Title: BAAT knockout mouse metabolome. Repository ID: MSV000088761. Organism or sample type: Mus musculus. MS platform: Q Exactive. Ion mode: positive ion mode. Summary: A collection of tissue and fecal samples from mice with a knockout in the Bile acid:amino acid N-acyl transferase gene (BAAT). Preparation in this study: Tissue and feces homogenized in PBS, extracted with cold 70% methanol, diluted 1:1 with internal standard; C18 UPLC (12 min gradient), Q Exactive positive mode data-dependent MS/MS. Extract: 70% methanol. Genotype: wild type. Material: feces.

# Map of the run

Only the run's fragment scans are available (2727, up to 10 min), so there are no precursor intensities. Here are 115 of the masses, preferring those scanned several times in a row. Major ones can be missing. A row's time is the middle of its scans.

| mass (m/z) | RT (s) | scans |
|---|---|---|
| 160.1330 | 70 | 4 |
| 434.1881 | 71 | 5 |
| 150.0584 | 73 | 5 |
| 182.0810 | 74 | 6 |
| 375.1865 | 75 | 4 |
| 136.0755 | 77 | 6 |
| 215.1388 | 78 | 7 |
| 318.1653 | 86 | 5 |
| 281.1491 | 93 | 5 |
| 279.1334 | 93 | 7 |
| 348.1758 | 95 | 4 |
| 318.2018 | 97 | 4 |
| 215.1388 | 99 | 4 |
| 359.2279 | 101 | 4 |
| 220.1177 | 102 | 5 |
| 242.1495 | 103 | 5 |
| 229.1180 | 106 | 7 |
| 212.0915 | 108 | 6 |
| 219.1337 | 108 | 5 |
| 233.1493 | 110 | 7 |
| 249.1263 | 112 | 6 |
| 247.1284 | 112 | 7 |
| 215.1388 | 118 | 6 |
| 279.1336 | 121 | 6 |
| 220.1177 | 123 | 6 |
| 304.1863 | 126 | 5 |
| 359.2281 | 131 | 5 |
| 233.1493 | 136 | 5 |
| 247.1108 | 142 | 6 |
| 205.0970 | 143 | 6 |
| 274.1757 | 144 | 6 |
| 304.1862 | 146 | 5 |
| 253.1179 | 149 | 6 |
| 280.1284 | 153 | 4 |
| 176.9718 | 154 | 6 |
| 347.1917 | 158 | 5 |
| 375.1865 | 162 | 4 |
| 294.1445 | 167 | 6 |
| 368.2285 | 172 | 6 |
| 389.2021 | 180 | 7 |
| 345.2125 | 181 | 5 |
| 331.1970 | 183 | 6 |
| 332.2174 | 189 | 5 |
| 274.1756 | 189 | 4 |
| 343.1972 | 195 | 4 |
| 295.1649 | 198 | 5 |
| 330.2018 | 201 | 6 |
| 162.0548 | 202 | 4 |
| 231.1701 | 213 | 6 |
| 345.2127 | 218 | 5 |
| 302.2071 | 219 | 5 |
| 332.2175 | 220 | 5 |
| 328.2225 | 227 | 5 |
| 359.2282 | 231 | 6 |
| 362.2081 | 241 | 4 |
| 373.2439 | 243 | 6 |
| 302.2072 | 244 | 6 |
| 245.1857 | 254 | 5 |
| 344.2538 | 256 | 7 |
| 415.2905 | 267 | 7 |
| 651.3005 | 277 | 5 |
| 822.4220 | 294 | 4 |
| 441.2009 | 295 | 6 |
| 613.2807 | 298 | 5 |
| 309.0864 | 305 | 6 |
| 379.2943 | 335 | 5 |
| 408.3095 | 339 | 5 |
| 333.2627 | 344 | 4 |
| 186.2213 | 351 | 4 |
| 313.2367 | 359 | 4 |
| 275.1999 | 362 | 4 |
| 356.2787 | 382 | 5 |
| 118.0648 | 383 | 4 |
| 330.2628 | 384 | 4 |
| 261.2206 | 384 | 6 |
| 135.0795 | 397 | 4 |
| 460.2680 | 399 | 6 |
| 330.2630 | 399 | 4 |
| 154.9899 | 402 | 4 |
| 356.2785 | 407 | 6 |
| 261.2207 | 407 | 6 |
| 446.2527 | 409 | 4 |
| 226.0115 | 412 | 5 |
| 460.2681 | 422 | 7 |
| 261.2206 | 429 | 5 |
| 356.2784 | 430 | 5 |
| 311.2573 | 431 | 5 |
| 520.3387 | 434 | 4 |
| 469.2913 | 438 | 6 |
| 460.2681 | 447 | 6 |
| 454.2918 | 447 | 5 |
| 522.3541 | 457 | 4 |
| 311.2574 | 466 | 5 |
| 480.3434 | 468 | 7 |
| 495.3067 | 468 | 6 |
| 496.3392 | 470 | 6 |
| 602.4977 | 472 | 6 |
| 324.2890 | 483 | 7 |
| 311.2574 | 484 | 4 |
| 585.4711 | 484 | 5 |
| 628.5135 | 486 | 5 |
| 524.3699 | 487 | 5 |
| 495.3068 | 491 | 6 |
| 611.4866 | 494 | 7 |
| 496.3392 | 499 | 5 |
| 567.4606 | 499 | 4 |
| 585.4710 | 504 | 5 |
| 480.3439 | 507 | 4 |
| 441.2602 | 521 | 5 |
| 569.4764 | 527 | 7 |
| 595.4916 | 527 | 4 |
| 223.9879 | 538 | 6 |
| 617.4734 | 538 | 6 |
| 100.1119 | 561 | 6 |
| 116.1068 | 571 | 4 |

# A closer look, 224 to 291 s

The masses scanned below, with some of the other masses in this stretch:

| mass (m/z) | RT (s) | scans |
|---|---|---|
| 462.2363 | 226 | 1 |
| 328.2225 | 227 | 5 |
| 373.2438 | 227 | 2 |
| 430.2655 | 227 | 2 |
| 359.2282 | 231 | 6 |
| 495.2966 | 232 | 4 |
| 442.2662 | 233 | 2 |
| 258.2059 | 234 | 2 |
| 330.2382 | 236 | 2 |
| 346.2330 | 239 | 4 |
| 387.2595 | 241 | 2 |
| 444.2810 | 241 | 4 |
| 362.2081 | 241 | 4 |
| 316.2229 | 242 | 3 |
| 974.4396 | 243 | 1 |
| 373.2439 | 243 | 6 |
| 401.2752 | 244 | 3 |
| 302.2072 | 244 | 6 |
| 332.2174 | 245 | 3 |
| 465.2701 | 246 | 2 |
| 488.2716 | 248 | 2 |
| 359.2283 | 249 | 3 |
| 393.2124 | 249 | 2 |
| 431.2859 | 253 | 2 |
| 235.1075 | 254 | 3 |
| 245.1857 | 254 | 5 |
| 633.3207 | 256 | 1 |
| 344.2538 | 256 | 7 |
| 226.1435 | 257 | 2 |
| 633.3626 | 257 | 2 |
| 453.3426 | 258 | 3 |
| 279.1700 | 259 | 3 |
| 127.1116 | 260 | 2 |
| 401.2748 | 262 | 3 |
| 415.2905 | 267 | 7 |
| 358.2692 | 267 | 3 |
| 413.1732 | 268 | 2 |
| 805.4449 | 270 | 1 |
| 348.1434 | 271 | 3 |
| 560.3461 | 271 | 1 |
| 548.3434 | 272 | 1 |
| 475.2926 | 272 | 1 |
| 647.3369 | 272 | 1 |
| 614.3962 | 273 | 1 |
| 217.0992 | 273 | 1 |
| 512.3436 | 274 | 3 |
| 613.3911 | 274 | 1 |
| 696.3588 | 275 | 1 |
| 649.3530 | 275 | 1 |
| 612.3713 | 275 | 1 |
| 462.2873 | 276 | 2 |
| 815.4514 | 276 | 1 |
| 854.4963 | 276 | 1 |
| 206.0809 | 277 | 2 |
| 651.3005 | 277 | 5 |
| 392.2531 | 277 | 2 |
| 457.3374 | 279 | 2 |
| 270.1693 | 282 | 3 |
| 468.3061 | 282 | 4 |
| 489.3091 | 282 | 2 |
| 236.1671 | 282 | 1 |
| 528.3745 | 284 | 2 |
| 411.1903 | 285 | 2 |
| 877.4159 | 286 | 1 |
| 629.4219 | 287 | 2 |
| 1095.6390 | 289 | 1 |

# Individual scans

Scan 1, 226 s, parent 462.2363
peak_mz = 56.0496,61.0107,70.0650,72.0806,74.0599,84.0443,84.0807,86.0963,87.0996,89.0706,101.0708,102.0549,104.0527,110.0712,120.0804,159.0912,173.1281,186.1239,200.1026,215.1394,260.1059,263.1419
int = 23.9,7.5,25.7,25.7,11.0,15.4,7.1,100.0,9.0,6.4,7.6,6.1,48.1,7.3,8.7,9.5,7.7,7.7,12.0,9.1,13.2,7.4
Small ions: 173.1281 C8H17N2O2+, 159.0912 C10H11N2+, 120.0804 C8H10N+, 110.0712 C5H8N3+, 102.0549 C4H8NO2+, 101.0708 C4H9N2O+, 89.0706 C3H9N2O+, 86.0963 C5H12N+, 84.0807 C5H10N+, 84.0443 C4H6NO+, 74.0599 C3H8NO+, 72.0806 C4H10N+, 70.0650 C4H8N+, 56.0496 C3H6N+. Commonly read as 86.0963 (leucine or isoleucine immonium), 84.0443 (glutamate or glutamine fragment), 70.0650 (proline immonium), though other structures fit. Formula: undetermined. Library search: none.

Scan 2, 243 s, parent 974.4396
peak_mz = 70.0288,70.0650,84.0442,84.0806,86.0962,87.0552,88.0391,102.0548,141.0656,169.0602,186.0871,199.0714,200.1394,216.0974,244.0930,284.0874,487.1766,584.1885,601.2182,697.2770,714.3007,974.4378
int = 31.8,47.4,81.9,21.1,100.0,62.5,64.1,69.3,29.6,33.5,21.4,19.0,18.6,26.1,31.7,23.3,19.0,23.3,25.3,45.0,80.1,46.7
Small ions: 169.0602 C7H9N2O3+, 141.0656 C6H9N2O2+, 102.0548 C4H8NO2+, 88.0391 C3H6NO2+, 87.0552 C3H7N2O+, 86.0962 C5H12N+, 84.0806 C5H10N+, 84.0442 C4H6NO+, 70.0650 C4H8N+, 70.0288 C3H4NO+. Commonly read as 86.0962 (leucine or isoleucine immonium), 84.0806 (lysine or pipecolate immonium), 84.0442 (glutamate or glutamine fragment), though other structures fit. Formula: undetermined. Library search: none.

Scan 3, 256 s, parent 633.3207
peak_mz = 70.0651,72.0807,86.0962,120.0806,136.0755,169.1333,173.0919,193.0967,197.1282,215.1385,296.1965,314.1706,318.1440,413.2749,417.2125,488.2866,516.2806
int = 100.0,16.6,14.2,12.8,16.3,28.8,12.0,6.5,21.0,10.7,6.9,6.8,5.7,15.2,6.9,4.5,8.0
C30H45N6O9+; most likely C30H44N6O9 as [M+H]+. No structure assigned. A better scan would help confirm this. Estimated probability 0.74.
Annotated peaks:
  516.2806 C26H38N5O6+
  488.2866 C25H38N5O5+
  318.1440 C16H20N3O4+
  314.1706 C14H24N3O5+
  296.1965 C15H26N3O3+
  215.1385 C10H19N2O3+
  197.1282 C10H17N2O2+
  193.0967 C10H13N2O2+
  173.0919 C7H13N2O3+
  169.1333 C9H17N2O+
  136.0755 C8H10NO+
  120.0806 C8H10N+
  86.0962 C5H12N+
  72.0807 C4H10N+
  70.0651 C4H8N+

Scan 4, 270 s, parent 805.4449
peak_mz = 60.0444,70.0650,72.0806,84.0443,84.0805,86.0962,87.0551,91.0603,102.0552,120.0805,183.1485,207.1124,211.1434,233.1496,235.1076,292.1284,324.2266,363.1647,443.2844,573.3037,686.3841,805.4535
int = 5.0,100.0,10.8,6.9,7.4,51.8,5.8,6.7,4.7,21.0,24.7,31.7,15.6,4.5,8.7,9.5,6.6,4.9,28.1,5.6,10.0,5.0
Small ions: 120.0805 C8H10N+, 87.0551 C3H7N2O+, 86.0962 C5H12N+, 84.0805 C5H10N+, 84.0443 C4H6NO+, 72.0806 C4H10N+, 70.0650 C4H8N+. Commonly read as 120.0805 (phenylalanine immonium), 86.0962 (leucine or isoleucine immonium), 70.0650 (proline immonium), though other structures fit. Formula: undetermined. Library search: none.

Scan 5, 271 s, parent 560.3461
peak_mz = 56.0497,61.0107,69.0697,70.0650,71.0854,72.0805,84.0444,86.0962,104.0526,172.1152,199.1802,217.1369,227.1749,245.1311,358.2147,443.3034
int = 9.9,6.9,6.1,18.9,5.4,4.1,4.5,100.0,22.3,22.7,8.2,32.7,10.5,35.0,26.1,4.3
Tentative composition C26H50N5O6S+. Estimated probability 0.68.
Annotated peaks:
  443.3034 C22H43N4O3S+
  358.2147 C17H32N3O3S+
  227.1749 C12H23N2O2+
  217.1369 C10H21N2OS+
  199.1802 C11H23N2O+
  172.1152 C9H18NS+
  104.0526 C4H10NS+
  86.0962 C5H12N+
  84.0444 C4H6NO+
  72.0805 C4H10N+
  71.0854 C5H11+
  70.0650 C4H8N+
  69.0697 C5H9+
  61.0107 C2H5S+
  56.0497 C3H6N+

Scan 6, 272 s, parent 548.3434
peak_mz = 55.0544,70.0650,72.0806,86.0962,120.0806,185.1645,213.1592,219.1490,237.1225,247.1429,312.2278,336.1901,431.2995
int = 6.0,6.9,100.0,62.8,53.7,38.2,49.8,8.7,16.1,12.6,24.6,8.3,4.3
C28H46N5O6+; most likely C28H45N5O6 as [M+H]+. No structure assigned. Estimated probability 0.86.
Annotated peaks:
  431.2995 C24H39N4O3+
  336.1901 C17H26N3O4+
  312.2278 C16H30N3O3+
  247.1429 C14H19N2O2+
  237.1225 C12H17N2O3+
  219.1490 C13H19N2O+
  213.1592 C11H21N2O2+
  185.1645 C10H21N2O+
  120.0806 C8H10N+
  86.0962 C5H12N+
  72.0806 C4H10N+
  70.0650 C4H8N+
  55.0544 C4H7+

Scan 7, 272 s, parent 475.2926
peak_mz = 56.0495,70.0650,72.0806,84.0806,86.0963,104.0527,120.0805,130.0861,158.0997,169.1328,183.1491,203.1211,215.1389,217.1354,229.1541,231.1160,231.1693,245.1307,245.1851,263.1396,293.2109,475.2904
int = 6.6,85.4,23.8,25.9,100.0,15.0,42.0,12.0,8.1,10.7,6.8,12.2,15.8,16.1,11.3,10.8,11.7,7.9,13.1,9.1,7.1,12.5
Small ions: 130.0861 C6H12NO2+, 120.0805 C8H10N+, 86.0963 C5H12N+, 84.0806 C5H10N+, 72.0806 C4H10N+, 70.0650 C4H8N+, 56.0495 C3H6N+. Commonly read as 120.0805 (phenylalanine immonium), 86.0963 (leucine or isoleucine immonium), 84.0806 (lysine or pipecolate immonium), though other structures fit. Formula: undetermined. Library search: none.

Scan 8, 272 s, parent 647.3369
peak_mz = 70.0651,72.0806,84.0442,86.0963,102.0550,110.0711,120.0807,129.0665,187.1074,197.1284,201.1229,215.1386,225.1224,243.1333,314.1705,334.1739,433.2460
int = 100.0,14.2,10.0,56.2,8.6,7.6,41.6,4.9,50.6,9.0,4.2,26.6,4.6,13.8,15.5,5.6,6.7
Small ions: 120.0807 C8H10N+, 110.0711 C5H8N3+, 102.0550 C4H8NO2+, 86.0963 C5H12N+, 84.0442 C4H6NO+, 72.0806 C4H10N+, 70.0651 C4H8N+. Commonly read as 120.0807 (phenylalanine immonium), 86.0963 (leucine or isoleucine immonium), 70.0651 (proline immonium), though other structures fit. Formula: undetermined. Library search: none.

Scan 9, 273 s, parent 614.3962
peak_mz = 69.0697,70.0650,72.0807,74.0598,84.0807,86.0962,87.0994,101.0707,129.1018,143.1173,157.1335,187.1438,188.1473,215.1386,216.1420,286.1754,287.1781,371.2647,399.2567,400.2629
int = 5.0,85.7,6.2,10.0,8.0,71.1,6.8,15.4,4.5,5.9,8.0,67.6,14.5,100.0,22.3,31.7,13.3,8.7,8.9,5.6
Tentative composition C29H53N6O8+. What was isolated is the M+1 isotope of that ion. Estimated probability 0.68.

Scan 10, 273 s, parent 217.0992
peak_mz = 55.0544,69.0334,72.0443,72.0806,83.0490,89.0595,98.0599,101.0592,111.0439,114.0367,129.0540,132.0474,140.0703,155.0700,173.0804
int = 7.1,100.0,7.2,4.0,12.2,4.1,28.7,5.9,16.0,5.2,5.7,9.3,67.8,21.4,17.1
C9H17N2O2S+; most likely C9H16N2O2S as [M+H]+. No structure assigned. Estimated probability 0.84. Likely class: Carboxylic acids and derivatives.
Annotated peaks:
  140.0703 C7H10NO2+ (C2H7NS lost)
  132.0474 C5H10NOS+ (C4H7NO lost)
  114.0367 C5H8NS+
  111.0439 C6H7O2+
  101.0592 C5H9O2+
  98.0599 C5H8NO+
  83.0490 C5H7O+
  72.0806 C4H10N+
  72.0443 C3H6NO+
  69.0334 C4H5O+
  55.0544 C4H7+

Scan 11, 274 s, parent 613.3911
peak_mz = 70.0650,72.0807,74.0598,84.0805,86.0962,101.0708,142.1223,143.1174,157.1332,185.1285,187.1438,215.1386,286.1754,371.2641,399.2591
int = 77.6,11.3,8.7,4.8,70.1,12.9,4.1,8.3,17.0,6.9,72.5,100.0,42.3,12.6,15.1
Tentatively CCC(C)C(NC(=O)C(N)C(C)O)C(=O)NC(CC(C)C)C(=O)NC(C)C(=O)N1CCCC1C(=O)NC(C(=O)O)C(C)C or a related isomer (C29H52N6O8, [M+H]+). Estimated probability 0.52.
Annotated peaks:
  399.2591 C19H35N4O5+
  371.2641 C18H35N4O4+
  286.1754 C13H24N3O4+
  215.1386 C10H19N2O3+
  187.1438 C9H19N2O2+
  185.1285 C9H17N2O2+
  157.1332 C8H17N2O+
  143.1174 C7H15N2O+
  142.1223 C8H16NO+
  101.0708 C4H9N2O+
  86.0962 C5H12N+
  84.0805 C5H10N+
  74.0598 C3H8NO+
  72.0807 C4H10N+
  70.0650 C4H8N+

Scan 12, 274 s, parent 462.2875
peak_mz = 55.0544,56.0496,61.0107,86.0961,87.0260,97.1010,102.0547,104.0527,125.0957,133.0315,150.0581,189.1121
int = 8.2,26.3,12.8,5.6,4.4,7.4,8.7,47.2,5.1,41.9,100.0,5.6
Tentative composition C23H44NO6S+. Estimated probability 0.72.
Annotated peaks:
  189.1121 C9H17O4+
  150.0581 C5H12NO2S+
  133.0315 C5H9O2S+
  125.0957 C8H13O+
  104.0527 C4H10NS+
  102.0547 C4H8NO2+
  97.1010 C7H13+
  87.0260 C4H7S+
  86.0961 C5H12N+
  61.0107 C2H5S+
  56.0496 C3H6N+
  55.0544 C4H7+

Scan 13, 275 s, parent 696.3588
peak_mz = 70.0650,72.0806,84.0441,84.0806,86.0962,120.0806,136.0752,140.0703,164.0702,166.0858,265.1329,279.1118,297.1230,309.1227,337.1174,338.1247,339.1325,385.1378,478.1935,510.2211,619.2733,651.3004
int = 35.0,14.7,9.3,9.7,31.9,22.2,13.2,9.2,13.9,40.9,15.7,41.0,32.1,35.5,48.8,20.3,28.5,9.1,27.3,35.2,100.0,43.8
Precursor loses C2H7N to 651.3004. Small ions: 140.0703 C7H10NO2+, 136.0752 C8H10NO+, 120.0806 C8H10N+, 86.0962 C5H12N+, 84.0806 C5H10N+, 84.0441 C4H6NO+, 72.0806 C4H10N+, 70.0650 C4H8N+. Commonly read as 120.0806 (phenylalanine immonium), 86.0962 (leucine or isoleucine immonium), 70.0650 (proline immonium), though other structures fit. Formula: undetermined. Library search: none.

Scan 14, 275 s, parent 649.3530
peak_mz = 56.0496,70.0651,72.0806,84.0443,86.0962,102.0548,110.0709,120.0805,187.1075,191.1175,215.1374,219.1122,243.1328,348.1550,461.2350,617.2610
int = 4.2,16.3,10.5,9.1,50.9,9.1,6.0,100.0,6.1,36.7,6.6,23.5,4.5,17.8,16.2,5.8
Tentative composition C31H49N6O9+. Estimated probability 0.56.
Annotated peaks:
  461.2350 C18H33N6O8+
  348.1550 C17H22N3O5+
  243.1328 C11H19N2O4+
  219.1122 C12H15N2O2+
  191.1175 C11H15N2O+
  187.1075 C8H15N2O3+
  120.0805 C8H10N+
  110.0709 C5H8N3+
  102.0548 C4H8NO2+
  86.0962 C5H12N+
  84.0443 C4H6NO+
  72.0806 C4H10N+
  70.0651 C4H8N+
  56.0496 C3H6N+

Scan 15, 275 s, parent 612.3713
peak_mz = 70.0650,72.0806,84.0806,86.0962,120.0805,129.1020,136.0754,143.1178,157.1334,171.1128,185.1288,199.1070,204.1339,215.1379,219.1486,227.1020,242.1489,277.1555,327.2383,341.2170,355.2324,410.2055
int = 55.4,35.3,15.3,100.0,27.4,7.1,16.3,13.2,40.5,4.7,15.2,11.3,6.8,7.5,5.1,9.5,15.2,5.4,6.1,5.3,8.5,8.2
C28H50N7O8+; most likely C28H49N7O8 as [M+H]+. No structure assigned. A better scan would help confirm this. Estimated probability 0.88.
Annotated peaks:
  327.2383 C16H31N4O3+
  242.1489 C11H20N3O3+
  227.1020 C10H15N2O4+
  219.1486 C13H19N2O+
  215.1379 C10H19N2O3+
  204.1339 C8H18N3O3+
  199.1070 C9H15N2O3+
  185.1288 C9H17N2O2+
  171.1128 C8H15N2O2+
  157.1334 C8H17N2O+
  143.1178 C7H15N2O+
  136.0754 C8H10NO+
  129.1020 C6H13N2O+
  120.0805 C8H10N+
  86.0962 C5H12N+
  84.0806 C5H10N+
  72.0806 C4H10N+
  70.0650 C4H8N+

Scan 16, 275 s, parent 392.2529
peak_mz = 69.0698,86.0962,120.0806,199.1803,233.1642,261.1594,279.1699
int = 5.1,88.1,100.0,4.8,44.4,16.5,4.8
Tentatively Phe-Leu-Ile, CCC(C)C(NC(=O)C(CC(C)C)NC(=O)C(N)Cc1ccccc1)C(=O)O or a related isomer (C21H33N3O4, [M+H]+). Estimated probability 0.52. Likely class: Polypeptides.
Annotated peaks:
  279.1699 C15H23N2O3+
  261.1594 C15H21N2O2+
  233.1642 C14H21N2O+
  199.1803 C11H23N2O+
  120.0806 C8H10N+
  86.0962 C5H12N+
  69.0698 C5H9+

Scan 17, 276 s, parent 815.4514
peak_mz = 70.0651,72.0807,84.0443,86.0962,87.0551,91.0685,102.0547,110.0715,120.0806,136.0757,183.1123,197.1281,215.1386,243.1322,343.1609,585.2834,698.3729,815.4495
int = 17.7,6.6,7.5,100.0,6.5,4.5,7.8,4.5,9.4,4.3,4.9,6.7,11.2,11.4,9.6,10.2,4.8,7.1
Small ions: 120.0806 C8H10N+, 102.0547 C4H8NO2+, 87.0551 C3H7N2O+, 86.0962 C5H12N+, 84.0443 C4H6NO+, 72.0807 C4H10N+, 70.0651 C4H8N+. Commonly read as 86.0962 (leucine or isoleucine immonium), 70.0651 (proline immonium), though other structures fit. Formula: undetermined. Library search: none.

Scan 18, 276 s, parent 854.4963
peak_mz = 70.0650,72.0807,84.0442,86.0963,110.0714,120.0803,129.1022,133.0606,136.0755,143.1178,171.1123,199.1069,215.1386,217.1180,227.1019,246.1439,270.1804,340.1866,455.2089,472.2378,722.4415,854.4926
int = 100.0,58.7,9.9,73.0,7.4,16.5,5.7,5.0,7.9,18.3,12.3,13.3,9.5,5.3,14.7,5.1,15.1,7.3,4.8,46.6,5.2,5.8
C39H68N9O12+; most likely C39H67N9O12 as [M+H]+. No structure assigned. Estimated probability 0.76.
Annotated peaks:
  854.4926 C39H68N9O12+ precursor
  455.2089 C15H31N6O10+
  270.1804 C13H24N3O3+
  246.1439 C10H20N3O4+
  227.1019 C10H15N2O4+
  217.1180 C9H17N2O4+
  215.1386 C10H19N2O3+
  199.1069 C9H15N2O3+
  171.1123 C8H15N2O2+
  143.1178 C7H15N2O+
  136.0755 C8H10NO+
  133.0606 C4H9N2O3+
  129.1022 C6H13N2O+
  120.0803 C8H10N+
  110.0714 C5H8N3+
  86.0963 C5H12N+
  84.0442 C4H6NO+
  72.0807 C4H10N+
  70.0650 C4H8N+

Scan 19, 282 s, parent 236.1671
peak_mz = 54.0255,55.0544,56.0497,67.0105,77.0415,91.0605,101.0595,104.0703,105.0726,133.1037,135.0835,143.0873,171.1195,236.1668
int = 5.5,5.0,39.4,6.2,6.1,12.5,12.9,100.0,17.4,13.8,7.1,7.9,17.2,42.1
Ranked ion formulas (unconfirmed): C11H26NO2S+ 0.80. If right, neutral C11H25NO2S, [M+H]+. Under C11H26NO2S+: assigned ions: 171.1195 C10H19S+, 135.0835 C6H15OS+, 133.1037 C7H17S+, 104.0703 C4H10NO2+, 101.0595 C5H9O2+, 77.0415 C3H9S+, 56.0497 C3H6N+, 55.0544 C4H7+. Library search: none.

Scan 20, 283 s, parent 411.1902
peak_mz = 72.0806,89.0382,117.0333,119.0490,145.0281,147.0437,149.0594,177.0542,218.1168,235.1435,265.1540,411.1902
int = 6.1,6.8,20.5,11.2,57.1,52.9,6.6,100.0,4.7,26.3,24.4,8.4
[M+H]+ of C23H26N2O5, probably COc1cc(C=CC(=O)NCCCCNC(=O)C=Cc2ccc(O)cc2)ccc1O. Estimated probability 0.73. Likely class: Cinnamic acids and derivatives.
Annotated peaks:
  411.1902 C23H27N2O5+ precursor
  265.1540 C14H21N2O3+
  235.1435 C13H19N2O2+ (piece *NCCCCNC(=O)C=Cc1ccc(O)cc1)
  218.1168 C13H16NO2+ (piece *CCCCNC(=O)C=Cc1ccc(O)cc1)
  177.0542 C10H9O3+ feruloyl acylium
  149.0594 C9H9O2+
  147.0437 C9H7O2+ coumaroyl acylium
  145.0281 C9H5O2+
  119.0490 C8H7O+ (piece *C=Cc1ccc(O)cc1)
  117.0333 C8H5O+
  89.0382 C7H5+
  72.0806 C4H10N+
Candidates for C23H26N2O5 [M+H]+, with the chance of each:
  COc1cc(C=CC(=O)NCCCCNC(=O)C=Cc2ccc(O)cc2)ccc1O (0.73)
  Coumaroyl feruloylputrescine, COc1cc(C=CC(=O)N(CCCCN)C(=O)C=Cc2ccc(O)cc2)ccc1O (0.04)
  none of these (0.23)

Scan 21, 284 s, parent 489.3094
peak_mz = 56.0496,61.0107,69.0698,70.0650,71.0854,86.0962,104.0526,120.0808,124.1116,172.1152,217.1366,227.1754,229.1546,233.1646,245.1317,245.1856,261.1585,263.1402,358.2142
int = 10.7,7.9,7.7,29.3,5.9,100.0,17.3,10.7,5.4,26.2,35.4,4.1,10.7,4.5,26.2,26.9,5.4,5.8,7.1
Small ions: 124.1116 C8H14N+, 120.0808 C8H10N+, 86.0962 C5H12N+, 71.0854 C5H11+, 70.0650 C4H8N+, 69.0698 C5H9+, 56.0496 C3H6N+. Commonly read as 86.0962 (leucine or isoleucine immonium), 70.0650 (proline immonium), though other structures fit. Ranked ion formulas (unconfirmed): C23H45N4O5S+ 0.37. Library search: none.

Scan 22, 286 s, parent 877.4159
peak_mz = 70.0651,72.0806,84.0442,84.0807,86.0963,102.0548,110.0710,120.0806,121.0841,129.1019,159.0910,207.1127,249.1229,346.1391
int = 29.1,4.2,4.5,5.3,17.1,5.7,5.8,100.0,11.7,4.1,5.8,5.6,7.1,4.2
Composition C44H58N7O12+; not identified further. What was isolated is the M+1 isotope of that ion. Estimated probability 0.93.

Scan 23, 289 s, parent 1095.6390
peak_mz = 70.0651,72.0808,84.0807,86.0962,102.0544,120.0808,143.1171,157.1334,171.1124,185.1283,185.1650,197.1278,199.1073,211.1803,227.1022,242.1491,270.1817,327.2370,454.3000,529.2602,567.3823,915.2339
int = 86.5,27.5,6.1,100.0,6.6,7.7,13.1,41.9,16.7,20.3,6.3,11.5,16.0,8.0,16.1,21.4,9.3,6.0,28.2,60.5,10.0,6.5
C50H87N12O15+; most likely C50H86N12O15 as [M+H]+. No structure assigned. Estimated probability 0.73.
Annotated peaks:
  270.1817 C13H24N3O3+
  242.1491 C11H20N3O3+
  227.1022 C10H15N2O4+
  211.1803 C12H23N2O+
  199.1073 C9H15N2O3+
  197.1278 C10H17N2O2+
  185.1650 C10H21N2O+
  185.1283 C9H17N2O2+
  171.1124 C8H15N2O2+
  157.1334 C8H17N2O+
  143.1171 C7H15N2O+
  120.0808 C8H10N+
  102.0544 C4H8NO2+
  86.0962 C5H12N+
  84.0807 C5H10N+
  72.0808 C4H10N+
  70.0651 C4H8N+

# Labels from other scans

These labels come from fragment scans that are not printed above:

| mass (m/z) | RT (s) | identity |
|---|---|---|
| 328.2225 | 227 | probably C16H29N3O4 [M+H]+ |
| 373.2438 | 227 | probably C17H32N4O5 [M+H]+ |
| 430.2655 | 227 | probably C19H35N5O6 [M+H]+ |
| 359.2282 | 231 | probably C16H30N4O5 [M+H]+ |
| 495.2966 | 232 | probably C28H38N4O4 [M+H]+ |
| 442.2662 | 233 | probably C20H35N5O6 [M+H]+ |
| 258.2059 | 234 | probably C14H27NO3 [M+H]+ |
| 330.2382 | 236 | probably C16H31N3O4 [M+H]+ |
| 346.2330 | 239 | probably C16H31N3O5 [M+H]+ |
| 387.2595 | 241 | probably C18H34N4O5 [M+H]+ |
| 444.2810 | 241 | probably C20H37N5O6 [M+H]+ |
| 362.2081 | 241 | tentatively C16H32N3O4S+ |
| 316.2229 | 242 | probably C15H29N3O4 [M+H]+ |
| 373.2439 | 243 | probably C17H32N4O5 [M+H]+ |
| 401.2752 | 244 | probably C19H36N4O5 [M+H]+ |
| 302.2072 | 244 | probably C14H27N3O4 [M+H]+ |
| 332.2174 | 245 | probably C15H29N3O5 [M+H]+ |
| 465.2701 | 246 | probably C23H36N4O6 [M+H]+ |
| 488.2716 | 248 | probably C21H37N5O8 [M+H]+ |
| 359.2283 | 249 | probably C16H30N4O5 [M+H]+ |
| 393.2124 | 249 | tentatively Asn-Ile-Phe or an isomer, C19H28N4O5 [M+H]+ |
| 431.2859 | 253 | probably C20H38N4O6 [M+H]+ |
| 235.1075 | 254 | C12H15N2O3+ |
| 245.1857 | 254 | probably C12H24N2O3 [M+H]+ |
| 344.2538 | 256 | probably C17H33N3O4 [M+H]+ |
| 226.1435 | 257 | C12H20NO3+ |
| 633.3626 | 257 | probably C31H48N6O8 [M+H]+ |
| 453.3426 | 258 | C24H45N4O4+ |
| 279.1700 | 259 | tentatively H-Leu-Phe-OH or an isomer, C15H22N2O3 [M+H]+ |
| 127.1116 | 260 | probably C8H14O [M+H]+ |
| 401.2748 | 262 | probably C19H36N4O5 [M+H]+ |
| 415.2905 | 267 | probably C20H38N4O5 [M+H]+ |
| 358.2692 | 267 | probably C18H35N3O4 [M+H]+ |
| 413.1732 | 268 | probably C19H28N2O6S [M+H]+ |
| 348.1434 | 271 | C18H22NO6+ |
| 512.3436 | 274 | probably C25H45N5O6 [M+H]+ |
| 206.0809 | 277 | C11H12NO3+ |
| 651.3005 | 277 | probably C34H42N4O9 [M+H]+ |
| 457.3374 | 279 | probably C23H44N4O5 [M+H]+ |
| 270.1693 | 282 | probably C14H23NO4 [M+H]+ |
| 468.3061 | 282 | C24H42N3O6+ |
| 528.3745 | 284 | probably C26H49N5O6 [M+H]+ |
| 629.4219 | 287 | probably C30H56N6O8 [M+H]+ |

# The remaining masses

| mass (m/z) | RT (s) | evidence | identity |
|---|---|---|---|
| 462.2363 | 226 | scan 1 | unknown |
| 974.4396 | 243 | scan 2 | unknown |
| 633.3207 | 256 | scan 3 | probably C30H44N6O9 [M+H]+ |
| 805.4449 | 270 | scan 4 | unknown |
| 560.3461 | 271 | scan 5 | tentatively C26H50N5O6S+ |
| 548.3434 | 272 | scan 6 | probably C28H45N5O6 [M+H]+ |
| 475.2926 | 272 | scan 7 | unknown |
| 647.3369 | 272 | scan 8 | unknown |
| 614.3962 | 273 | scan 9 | perhaps an isotope peak of C29H53N6O8+ |
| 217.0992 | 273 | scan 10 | probably C9H16N2O2S [M+H]+ |
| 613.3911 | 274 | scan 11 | tentatively CCC(C)C(NC(=O)C(N)C(C)O)C(=O)NC(CC(C)C)C(=O)NC(C)C(=O)N1CCCC1C(=O)NC(C(=O)O)C(C)C or an isomer, C29H52N6O8 [M+H]+ |
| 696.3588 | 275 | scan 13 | unknown |
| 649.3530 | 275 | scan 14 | tentatively C31H49N6O9+ |
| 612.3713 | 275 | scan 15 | probably C28H49N7O8 [M+H]+ |
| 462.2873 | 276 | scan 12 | tentatively C23H44NO6S+ |
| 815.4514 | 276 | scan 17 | unknown |
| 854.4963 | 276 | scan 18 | probably C39H67N9O12 [M+H]+ |
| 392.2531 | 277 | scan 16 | tentatively Phe-Leu-Ile or an isomer, C21H33N3O4 [M+H]+ |
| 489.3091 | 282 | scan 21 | unknown |
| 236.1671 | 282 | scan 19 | unknown |
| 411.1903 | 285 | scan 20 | likely COc1cc(C=CC(=O)NCCCCNC(=O)C=Cc2ccc(O)cc2)ccc1O, C23H26N2O5 [M+H]+ |
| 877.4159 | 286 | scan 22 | perhaps an isotope peak of C44H58N7O12+ |
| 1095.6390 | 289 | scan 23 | probably C50H86N12O15 [M+H]+ |